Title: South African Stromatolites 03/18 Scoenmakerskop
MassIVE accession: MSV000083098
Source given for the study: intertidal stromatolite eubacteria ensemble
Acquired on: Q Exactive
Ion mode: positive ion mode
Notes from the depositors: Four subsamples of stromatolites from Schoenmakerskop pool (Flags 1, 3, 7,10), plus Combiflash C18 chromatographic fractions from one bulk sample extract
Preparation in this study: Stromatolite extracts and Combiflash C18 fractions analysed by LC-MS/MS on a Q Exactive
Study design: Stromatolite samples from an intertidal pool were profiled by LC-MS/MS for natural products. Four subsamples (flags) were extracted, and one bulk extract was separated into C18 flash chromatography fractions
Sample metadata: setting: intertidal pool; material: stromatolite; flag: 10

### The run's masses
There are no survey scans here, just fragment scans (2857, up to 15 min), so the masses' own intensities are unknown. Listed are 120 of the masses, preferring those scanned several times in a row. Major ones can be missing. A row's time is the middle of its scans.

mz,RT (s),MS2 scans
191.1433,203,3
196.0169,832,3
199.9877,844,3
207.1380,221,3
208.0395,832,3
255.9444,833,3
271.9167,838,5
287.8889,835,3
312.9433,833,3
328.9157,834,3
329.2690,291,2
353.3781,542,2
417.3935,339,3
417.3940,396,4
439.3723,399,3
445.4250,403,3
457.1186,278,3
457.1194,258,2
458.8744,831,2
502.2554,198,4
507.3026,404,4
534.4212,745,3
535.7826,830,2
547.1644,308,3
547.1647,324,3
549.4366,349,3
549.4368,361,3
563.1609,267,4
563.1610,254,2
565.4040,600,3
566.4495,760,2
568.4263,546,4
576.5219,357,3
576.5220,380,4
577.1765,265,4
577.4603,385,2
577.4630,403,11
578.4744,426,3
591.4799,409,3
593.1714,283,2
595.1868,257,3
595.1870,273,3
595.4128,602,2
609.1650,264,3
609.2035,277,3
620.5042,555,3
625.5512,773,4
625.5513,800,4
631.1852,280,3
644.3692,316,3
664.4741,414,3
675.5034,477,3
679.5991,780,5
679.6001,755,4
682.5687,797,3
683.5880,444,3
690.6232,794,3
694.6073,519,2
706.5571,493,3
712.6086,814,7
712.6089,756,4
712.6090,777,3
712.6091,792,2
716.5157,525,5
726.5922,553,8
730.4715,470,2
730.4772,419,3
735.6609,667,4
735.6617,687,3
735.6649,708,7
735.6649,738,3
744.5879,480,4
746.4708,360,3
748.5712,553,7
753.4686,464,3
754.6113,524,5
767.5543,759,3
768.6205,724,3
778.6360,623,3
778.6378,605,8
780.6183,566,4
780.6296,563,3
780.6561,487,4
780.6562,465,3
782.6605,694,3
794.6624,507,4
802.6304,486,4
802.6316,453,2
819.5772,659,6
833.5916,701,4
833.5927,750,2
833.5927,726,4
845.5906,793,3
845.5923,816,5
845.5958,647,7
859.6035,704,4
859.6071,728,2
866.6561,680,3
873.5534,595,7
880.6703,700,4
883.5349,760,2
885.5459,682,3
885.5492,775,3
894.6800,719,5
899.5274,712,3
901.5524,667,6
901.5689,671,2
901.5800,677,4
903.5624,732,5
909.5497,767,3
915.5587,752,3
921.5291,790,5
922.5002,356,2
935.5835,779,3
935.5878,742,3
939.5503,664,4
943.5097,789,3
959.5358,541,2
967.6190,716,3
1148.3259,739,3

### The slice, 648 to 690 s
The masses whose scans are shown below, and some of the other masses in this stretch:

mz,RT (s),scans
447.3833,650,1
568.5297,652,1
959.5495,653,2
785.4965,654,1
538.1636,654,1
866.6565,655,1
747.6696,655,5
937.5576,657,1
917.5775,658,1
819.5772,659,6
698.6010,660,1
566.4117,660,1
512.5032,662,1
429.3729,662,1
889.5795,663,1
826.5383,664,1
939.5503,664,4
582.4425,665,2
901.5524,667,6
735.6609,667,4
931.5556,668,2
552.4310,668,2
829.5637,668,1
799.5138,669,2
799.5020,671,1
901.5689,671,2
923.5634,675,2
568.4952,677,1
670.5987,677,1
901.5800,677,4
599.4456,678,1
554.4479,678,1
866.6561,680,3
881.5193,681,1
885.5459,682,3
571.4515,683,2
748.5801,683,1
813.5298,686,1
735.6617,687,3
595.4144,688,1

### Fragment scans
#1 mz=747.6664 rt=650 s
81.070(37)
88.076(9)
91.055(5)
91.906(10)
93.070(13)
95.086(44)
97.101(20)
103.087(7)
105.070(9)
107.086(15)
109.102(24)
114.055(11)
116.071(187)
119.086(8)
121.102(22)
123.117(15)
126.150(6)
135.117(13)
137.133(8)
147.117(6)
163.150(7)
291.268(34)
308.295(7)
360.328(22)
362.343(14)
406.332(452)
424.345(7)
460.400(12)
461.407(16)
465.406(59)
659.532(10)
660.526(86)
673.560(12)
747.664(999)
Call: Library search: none. No confident formula. Small ions: 116.071 C5H10NO2+, 109.102 C8H13+, 95.086 C7H11+, 81.070 C6H9+.

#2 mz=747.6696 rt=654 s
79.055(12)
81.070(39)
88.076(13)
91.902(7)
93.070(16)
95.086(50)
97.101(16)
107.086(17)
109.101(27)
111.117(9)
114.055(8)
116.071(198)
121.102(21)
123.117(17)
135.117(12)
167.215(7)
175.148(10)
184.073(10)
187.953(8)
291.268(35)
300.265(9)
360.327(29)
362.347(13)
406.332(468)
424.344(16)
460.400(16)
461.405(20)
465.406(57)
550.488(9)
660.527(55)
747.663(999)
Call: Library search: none. No confident formula. Small ions: 116.071 C5H10NO2+, 109.101 C8H13+, 95.086 C7H11+, 81.070 C6H9+.

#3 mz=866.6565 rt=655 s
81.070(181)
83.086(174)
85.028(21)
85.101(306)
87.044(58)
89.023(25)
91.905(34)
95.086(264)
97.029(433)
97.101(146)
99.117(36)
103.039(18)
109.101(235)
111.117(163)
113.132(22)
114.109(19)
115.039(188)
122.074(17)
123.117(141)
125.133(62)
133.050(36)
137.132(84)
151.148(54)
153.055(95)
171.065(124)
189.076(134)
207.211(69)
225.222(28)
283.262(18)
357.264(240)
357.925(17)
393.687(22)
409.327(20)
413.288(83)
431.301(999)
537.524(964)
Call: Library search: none. No confident formula. Small ions: 153.055 C8H9O3+, 151.148 C11H19+, 137.132 C10H17+, 125.133 C9H17+, 123.117 C9H15+, 115.039 C5H7O3+, 111.117 C8H15+, 109.101 C8H13+, 97.101 C7H13+, 97.029 C5H5O2+, 95.086 C7H11+, 87.044 C4H7O2+, 85.101 C6H13+, 83.086 C6H11+, 81.070 C6H9+.

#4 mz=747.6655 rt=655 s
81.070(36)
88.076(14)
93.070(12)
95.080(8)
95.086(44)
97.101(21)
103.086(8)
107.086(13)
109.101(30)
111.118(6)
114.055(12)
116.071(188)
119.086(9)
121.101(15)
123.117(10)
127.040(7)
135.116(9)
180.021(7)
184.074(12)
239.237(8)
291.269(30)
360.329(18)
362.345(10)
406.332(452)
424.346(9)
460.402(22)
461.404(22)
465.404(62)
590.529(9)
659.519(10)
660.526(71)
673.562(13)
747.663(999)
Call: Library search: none. No confident formula. Small ions: 116.071 C5H10NO2+, 109.101 C8H13+, 95.086 C7H11+, 81.070 C6H9+.

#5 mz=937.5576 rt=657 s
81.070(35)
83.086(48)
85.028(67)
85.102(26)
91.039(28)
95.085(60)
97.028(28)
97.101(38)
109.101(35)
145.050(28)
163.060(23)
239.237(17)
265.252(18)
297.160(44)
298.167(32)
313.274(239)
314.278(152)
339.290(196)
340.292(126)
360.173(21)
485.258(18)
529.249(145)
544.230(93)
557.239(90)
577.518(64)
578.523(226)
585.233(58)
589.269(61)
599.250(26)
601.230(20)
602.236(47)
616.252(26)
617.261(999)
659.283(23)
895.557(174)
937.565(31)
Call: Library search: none. No confident formula. Small ions: 95.085 C7H11+, 85.028 C4H5O2+.

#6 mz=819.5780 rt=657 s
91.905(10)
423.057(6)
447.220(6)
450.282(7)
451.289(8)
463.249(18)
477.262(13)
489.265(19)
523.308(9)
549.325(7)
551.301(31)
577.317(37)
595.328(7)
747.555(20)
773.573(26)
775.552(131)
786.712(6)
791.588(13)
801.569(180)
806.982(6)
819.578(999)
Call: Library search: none. No confident formula. Mass differences fit H2O to 801.569, CH2O2 to 773.573.

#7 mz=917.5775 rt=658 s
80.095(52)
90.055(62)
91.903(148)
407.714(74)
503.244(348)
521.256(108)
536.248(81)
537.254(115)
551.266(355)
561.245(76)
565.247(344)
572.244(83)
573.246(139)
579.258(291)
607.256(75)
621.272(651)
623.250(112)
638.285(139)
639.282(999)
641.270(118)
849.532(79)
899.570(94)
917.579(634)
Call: C56H77N4O7+; most likely C56H76N4O7 as [M+H]+. No structure assigned. Likely class: Tetrapyrroles and derivatives.
Chance of each structure for C56H76N4O7 [M+H]+: C=Cc1c(C)c2cc3nc(c4c5nc(cc6[nH]c(cc1[nH]2)c(C)c6CC)C(C)=C5C(=O)OC4(OC)C(=O)OC)C(CCC(=O)OCC=C(C)CCCC(C)CCCC(C)CCCC(C)C)C3C, p=49% | C=Cc1c2[nH]c(c1C)C=C1N=C(C(=C(O)C(=O)OC)C3=NC(=CC4=NC(=C2)C(C)=C4CC)C(C)=C3C(=O)OC)C(CCC(=O)OCC=C(C)CCCC(C)CCCC(C)CCCC(C)C)C1C, p=11% | other, p=40%
Fragment ions: 90.055 = C3H8NO2+ | 537.254 = C34H35NO5+• | 551.266 = C33H35N4O4+ | 565.247 = C33H33N4O5+ | 572.244 = C37H34NO5+ | 573.246 = C32H35N3O7+• | 607.256 = C35H35N4O6+ | 621.272 = C36H37N4O6+ | 623.250 = C35H35N4O7+ | 638.285 = C37H40N3O7+ | 639.282 = C36H39N4O7+ | 849.532 = C55H69N4O4+ | 899.570 = C56H75N4O6+ loss of H2O | 917.579 = C56H77N4O7+ precursor

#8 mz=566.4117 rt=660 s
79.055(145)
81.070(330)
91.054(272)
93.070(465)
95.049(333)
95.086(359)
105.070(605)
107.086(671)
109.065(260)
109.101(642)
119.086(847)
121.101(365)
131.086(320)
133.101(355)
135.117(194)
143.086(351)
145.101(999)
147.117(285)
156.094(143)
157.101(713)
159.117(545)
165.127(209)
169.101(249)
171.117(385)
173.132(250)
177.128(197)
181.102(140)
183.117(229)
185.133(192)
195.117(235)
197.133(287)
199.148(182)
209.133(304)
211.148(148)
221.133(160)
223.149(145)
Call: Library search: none. Tentative formulas, best first: C38H52N3O+, score 0.10. Small ions: 173.132 C13H17+, 171.117 C13H15+, 169.101 C13H13+, 159.117 C12H15+, 157.101 C12H13+, 147.117 C11H15+, 145.101 C11H13+, 143.086 C11H11+, 135.117 C10H15+, 133.101 C10H13+, 131.086 C10H11+, 121.101 C9H13+, 119.086 C9H11+, 109.101 C8H13+, 109.065 C7H9O+, 107.086 C8H11+, 105.070 C8H9+, 95.086 C7H11+, 95.049 C6H7O+, 93.070 C7H9+, 91.054 C7H7+, 81.070 C6H9+, 79.055 C6H7+. Commonly read as 91.054 (benzyl or tropylium), though other structures fit.

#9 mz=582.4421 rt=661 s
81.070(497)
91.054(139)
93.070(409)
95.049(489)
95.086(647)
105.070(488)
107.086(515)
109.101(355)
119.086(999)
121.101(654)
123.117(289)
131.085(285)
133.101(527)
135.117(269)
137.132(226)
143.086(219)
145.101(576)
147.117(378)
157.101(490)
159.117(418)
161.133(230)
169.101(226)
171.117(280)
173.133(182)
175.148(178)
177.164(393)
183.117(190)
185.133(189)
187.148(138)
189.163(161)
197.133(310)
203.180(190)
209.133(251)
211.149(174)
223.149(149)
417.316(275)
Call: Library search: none. Tentative formulas, best first: C39H56N3O+, score 0.15. Small ions: 173.133 C13H17+, 171.117 C13H15+, 169.101 C13H13+, 161.133 C12H17+, 159.117 C12H15+, 157.101 C12H13+, 147.117 C11H15+, 145.101 C11H13+, 143.086 C11H11+, 137.132 C10H17+, 135.117 C10H15+, 133.101 C10H13+, 131.085 C10H11+, 123.117 C9H15+, 121.101 C9H13+, 119.086 C9H11+, 109.101 C8H13+, 107.086 C8H11+, 105.070 C8H9+, 95.086 C7H11+, 95.049 C6H7O+, 93.070 C7H9+, 91.054 C7H7+, 81.070 C6H9+.

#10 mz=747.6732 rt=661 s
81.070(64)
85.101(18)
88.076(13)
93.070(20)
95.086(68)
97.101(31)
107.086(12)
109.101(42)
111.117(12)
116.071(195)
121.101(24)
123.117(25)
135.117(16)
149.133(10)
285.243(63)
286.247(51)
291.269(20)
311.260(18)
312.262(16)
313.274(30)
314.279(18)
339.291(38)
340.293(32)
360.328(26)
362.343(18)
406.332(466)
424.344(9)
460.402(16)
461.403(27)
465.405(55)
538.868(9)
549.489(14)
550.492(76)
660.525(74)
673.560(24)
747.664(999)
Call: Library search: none. No confident formula. Small ions: 123.117 C9H15+, 121.101 C9H13+, 116.071 C5H10NO2+, 109.101 C8H13+, 97.101 C7H13+, 95.086 C7H11+, 81.070 C6H9+.

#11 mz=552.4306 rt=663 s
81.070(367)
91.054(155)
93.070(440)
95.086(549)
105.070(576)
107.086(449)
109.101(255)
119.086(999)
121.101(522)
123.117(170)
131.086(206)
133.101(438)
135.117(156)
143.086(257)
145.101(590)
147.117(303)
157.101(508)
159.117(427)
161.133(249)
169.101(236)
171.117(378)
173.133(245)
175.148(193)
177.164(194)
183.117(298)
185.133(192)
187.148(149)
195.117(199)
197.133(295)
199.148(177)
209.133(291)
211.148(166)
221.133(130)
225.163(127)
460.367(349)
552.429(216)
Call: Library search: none. No confident formula. Small ions: 173.133 C13H17+, 171.117 C13H15+, 169.101 C13H13+, 161.133 C12H17+, 159.117 C12H15+, 157.101 C12H13+, 147.117 C11H15+, 145.101 C11H13+, 143.086 C11H11+, 135.117 C10H15+, 133.101 C10H13+, 131.086 C10H11+, 123.117 C9H15+, 121.101 C9H13+, 119.086 C9H11+, 109.101 C8H13+, 107.086 C8H11+, 105.070 C8H9+, 95.086 C7H11+, 93.070 C7H9+, 91.054 C7H7+, 81.070 C6H9+. Commonly read as 91.054 (benzyl or tropylium), though other structures fit.

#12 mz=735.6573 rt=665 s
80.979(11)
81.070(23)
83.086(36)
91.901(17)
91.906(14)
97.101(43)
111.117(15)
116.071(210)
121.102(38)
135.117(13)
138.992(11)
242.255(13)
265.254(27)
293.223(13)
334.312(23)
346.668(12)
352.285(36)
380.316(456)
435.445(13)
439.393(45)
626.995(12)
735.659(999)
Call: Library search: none. No confident formula. Small ions: 121.102 C9H13+, 116.071 C5H10NO2+, 97.101 C7H13+, 83.086 C6H11+, 81.070 C6H9+.

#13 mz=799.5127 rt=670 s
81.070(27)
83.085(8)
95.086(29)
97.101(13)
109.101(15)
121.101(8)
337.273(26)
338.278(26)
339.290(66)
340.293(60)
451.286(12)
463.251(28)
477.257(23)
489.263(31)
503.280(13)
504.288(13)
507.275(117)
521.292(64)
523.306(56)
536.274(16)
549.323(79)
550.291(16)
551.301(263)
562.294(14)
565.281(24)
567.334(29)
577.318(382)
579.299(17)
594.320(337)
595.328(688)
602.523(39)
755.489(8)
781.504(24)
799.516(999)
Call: Ion formula probably C51H67N4O4+.
Chance of each structure for C51H66N4O4 [M+H]+: CCCC1=C(C)c2cc3[nH]c(c(C)c4nc(c5c6[nH]c(cc1n2)c(CC)c6C(=O)C5)C(CCC(=O)OCC=C(C)CCC=C(C)CCC=C(C)C)C4C)c(C)c3C(C)O, p=14% | CCC1=C2C=C3N=C(C=C4N=C(C=C5NC(=C6CC(O)=C1C6=N2)C(CCC(=O)OCC=C(C)CCC=C(C)CCC=C(C)C)C5C)C(C)=C4C(C)O)C(C)=C3CC(C)C, p=9% | other, p=77%
Fragment ions: 95.086 = C7H11+ | 339.290 = C21H39O3+ | 463.251 = C30H31N4O+ | 507.275 = C32H35N4O2+ | 521.292 = C33H37N4O2+ | 523.306 = C33H39N4O2+ | 549.323 = C35H41N4O2+ | 551.301 = C34H39N4O3+ | 567.334 = C35H43N4O3+ | 577.318 = C36H41N4O3+ | 594.320 = C36H42N4O4+• | 595.328 = C36H43N4O4+ | 799.516 = C51H67N4O4+ precursor

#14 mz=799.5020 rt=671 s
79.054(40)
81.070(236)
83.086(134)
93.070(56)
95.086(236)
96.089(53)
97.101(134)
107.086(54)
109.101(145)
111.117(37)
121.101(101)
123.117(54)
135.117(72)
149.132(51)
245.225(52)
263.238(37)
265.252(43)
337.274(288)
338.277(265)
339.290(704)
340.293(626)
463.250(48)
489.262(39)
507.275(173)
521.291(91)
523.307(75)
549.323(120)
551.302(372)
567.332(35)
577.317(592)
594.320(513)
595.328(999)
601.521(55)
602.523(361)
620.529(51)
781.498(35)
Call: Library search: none. No confident formula. Small ions: 149.132 C11H17+, 135.117 C10H15+, 123.117 C9H15+, 121.101 C9H13+, 109.101 C8H13+, 107.086 C8H11+, 97.101 C7H13+, 95.086 C7H11+, 93.070 C7H9+, 83.086 C6H11+, 81.070 C6H9+.

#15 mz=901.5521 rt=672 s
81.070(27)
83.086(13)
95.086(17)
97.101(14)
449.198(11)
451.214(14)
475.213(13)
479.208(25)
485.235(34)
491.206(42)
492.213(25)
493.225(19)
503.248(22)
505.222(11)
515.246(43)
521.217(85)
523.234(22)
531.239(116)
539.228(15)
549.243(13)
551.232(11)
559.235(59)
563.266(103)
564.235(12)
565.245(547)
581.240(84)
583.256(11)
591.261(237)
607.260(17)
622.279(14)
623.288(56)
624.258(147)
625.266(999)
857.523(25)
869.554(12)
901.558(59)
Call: C55H73N4O7+; most likely C55H72N4O7 as [M+H]+. No structure assigned. This scan alone may not settle the call.
Chance of each structure for C55H72N4O7 [M+H]+: C=Cc1c(C)c2cc3nc(c4c5[nH]c(cc6nc(cc1[nH]2)C(C=O)=C6CC)c(C)c5C(=O)C4(O)C(=O)OC)C(CCC(=O)OCC=C(C)CCCC(C)CCCC(C)CCCC(C)C)C3C, p=25% | other, p=75%
Fragment ions: 559.235 = C34H31N4O4+ | 563.266 = C34H35N4O4+ | 565.245 = C33H33N4O5+ | 581.240 = C33H33N4O6+ | 591.261 = C35H35N4O5+ | 623.288 = C36H39N4O6+ | 624.258 = C35H36N4O7+• | 625.266 = C35H37N4O7+ | 901.558 = C55H73N4O7+ precursor

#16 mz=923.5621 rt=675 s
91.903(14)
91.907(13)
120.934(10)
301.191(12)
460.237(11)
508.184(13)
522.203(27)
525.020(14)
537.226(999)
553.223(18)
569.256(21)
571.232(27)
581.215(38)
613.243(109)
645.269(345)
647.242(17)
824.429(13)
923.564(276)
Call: C56H76N4NaO6+; most likely C56H76N4O6 as [M+Na]+. No structure assigned. Another ion of the same compound would help confirm this.
Fragment ions: 613.243 = C35H34N4NaO5+ | 923.564 = C56H76N4NaO6+ precursor

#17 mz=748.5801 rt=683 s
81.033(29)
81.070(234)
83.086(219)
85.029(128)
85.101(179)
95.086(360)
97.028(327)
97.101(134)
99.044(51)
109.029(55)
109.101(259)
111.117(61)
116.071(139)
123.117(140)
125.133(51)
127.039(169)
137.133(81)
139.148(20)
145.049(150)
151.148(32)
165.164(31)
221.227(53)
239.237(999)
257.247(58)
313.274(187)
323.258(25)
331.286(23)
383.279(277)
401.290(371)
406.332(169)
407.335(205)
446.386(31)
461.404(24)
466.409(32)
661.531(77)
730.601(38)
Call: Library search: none. No confident formula. Small ions: 137.133 C10H17+, 125.133 C9H17+, 123.117 C9H15+, 116.071 C5H10NO2+, 111.117 C8H15+, 109.101 C8H13+, 109.029 C6H5O2+, 99.044 C5H7O2+, 97.101 C7H13+, 97.028 C5H5O2+, 95.086 C7H11+, 85.101 C6H13+, 85.029 C4H5O2+, 83.086 C6H11+, 81.070 C6H9+.

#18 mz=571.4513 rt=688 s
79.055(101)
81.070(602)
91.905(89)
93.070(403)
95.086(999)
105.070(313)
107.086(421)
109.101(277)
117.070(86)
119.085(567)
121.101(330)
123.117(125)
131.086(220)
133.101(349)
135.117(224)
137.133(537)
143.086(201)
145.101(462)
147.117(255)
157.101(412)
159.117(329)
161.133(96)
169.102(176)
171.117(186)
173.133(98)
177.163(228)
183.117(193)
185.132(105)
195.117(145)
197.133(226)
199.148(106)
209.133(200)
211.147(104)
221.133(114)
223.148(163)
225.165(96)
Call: C40H59O2+; most likely C40H58O2 as [M+H]+. No structure assigned. Likely class: Prenol lipids.
Fragment ions: 79.055 = C6H7+ | 81.070 = C6H9+ | 93.070 = C7H9+ | 95.086 = C7H11+ | 105.070 = C8H9+ | 107.086 = C8H11+ | 109.101 = C8H13+ | 117.070 = C9H9+ | 119.085 = C9H11+ | 121.101 = C9H13+ | 123.117 = C9H15+ | 131.086 = C10H11+ | 133.101 = C10H13+ | 135.117 = C10H15+ | 137.133 = C10H17+ | 143.086 = C11H11+ | 145.101 = C11H13+ | 147.117 = C11H15+ | 157.101 = C12H13+ | 159.117 = C12H15+ | 161.133 = C12H17+ | 169.102 = C13H13+ | 171.117 = C13H15+ | 173.133 = C13H17+ | 177.163 = C13H21+ | 183.117 = C14H15+ | 185.132 = C14H17+ | 195.117 = C15H15+ | 197.133 = C15H17+ | 199.148 = C15H19+ | 209.133 = C16H17+ | 221.133 = C17H17+ | 223.148 = C17H19+ | 225.165 = C17H21+

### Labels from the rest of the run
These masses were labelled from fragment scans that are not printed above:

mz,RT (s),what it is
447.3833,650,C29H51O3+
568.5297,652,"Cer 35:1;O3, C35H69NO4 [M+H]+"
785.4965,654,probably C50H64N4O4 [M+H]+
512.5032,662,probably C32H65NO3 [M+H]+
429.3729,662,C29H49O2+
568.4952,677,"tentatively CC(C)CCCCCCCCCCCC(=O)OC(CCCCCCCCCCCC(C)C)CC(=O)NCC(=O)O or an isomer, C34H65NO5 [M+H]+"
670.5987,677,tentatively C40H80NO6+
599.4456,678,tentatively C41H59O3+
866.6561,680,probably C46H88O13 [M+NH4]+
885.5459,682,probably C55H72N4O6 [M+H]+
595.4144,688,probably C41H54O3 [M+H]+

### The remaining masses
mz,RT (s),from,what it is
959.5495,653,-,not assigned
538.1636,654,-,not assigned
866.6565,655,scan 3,not assigned
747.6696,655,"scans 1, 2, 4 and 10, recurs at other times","not assigned (perhaps background, or a peak's tail)"
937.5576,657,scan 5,not assigned
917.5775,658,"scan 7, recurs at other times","probably C56H76N4O7 [M+H]+ (perhaps background, or a peak's tail)"
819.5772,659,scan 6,not assigned
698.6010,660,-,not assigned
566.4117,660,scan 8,not assigned
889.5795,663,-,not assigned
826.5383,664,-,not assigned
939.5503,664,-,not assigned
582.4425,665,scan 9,not assigned
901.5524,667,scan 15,probably C55H72N4O7 [M+H]+
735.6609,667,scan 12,not assigned
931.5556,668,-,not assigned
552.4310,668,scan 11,not assigned
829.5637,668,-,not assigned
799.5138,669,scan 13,tentatively C51H67N4O4+
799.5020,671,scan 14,not assigned
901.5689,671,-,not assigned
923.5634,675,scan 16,probably C56H76N4O6 [M+Na]+
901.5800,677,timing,probably [M+H]+ of the molecule that gives 923.5634 (C56H76N4O6)
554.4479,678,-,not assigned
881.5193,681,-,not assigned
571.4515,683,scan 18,probably C40H58O2 [M+H]+
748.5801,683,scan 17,not assigned
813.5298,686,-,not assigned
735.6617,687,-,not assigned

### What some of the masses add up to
- At 675 s, 2 masses probably come from one molecule, C56H76N4O6: 923.5634 [M+Na]+ and 901.5800 [M+H]+.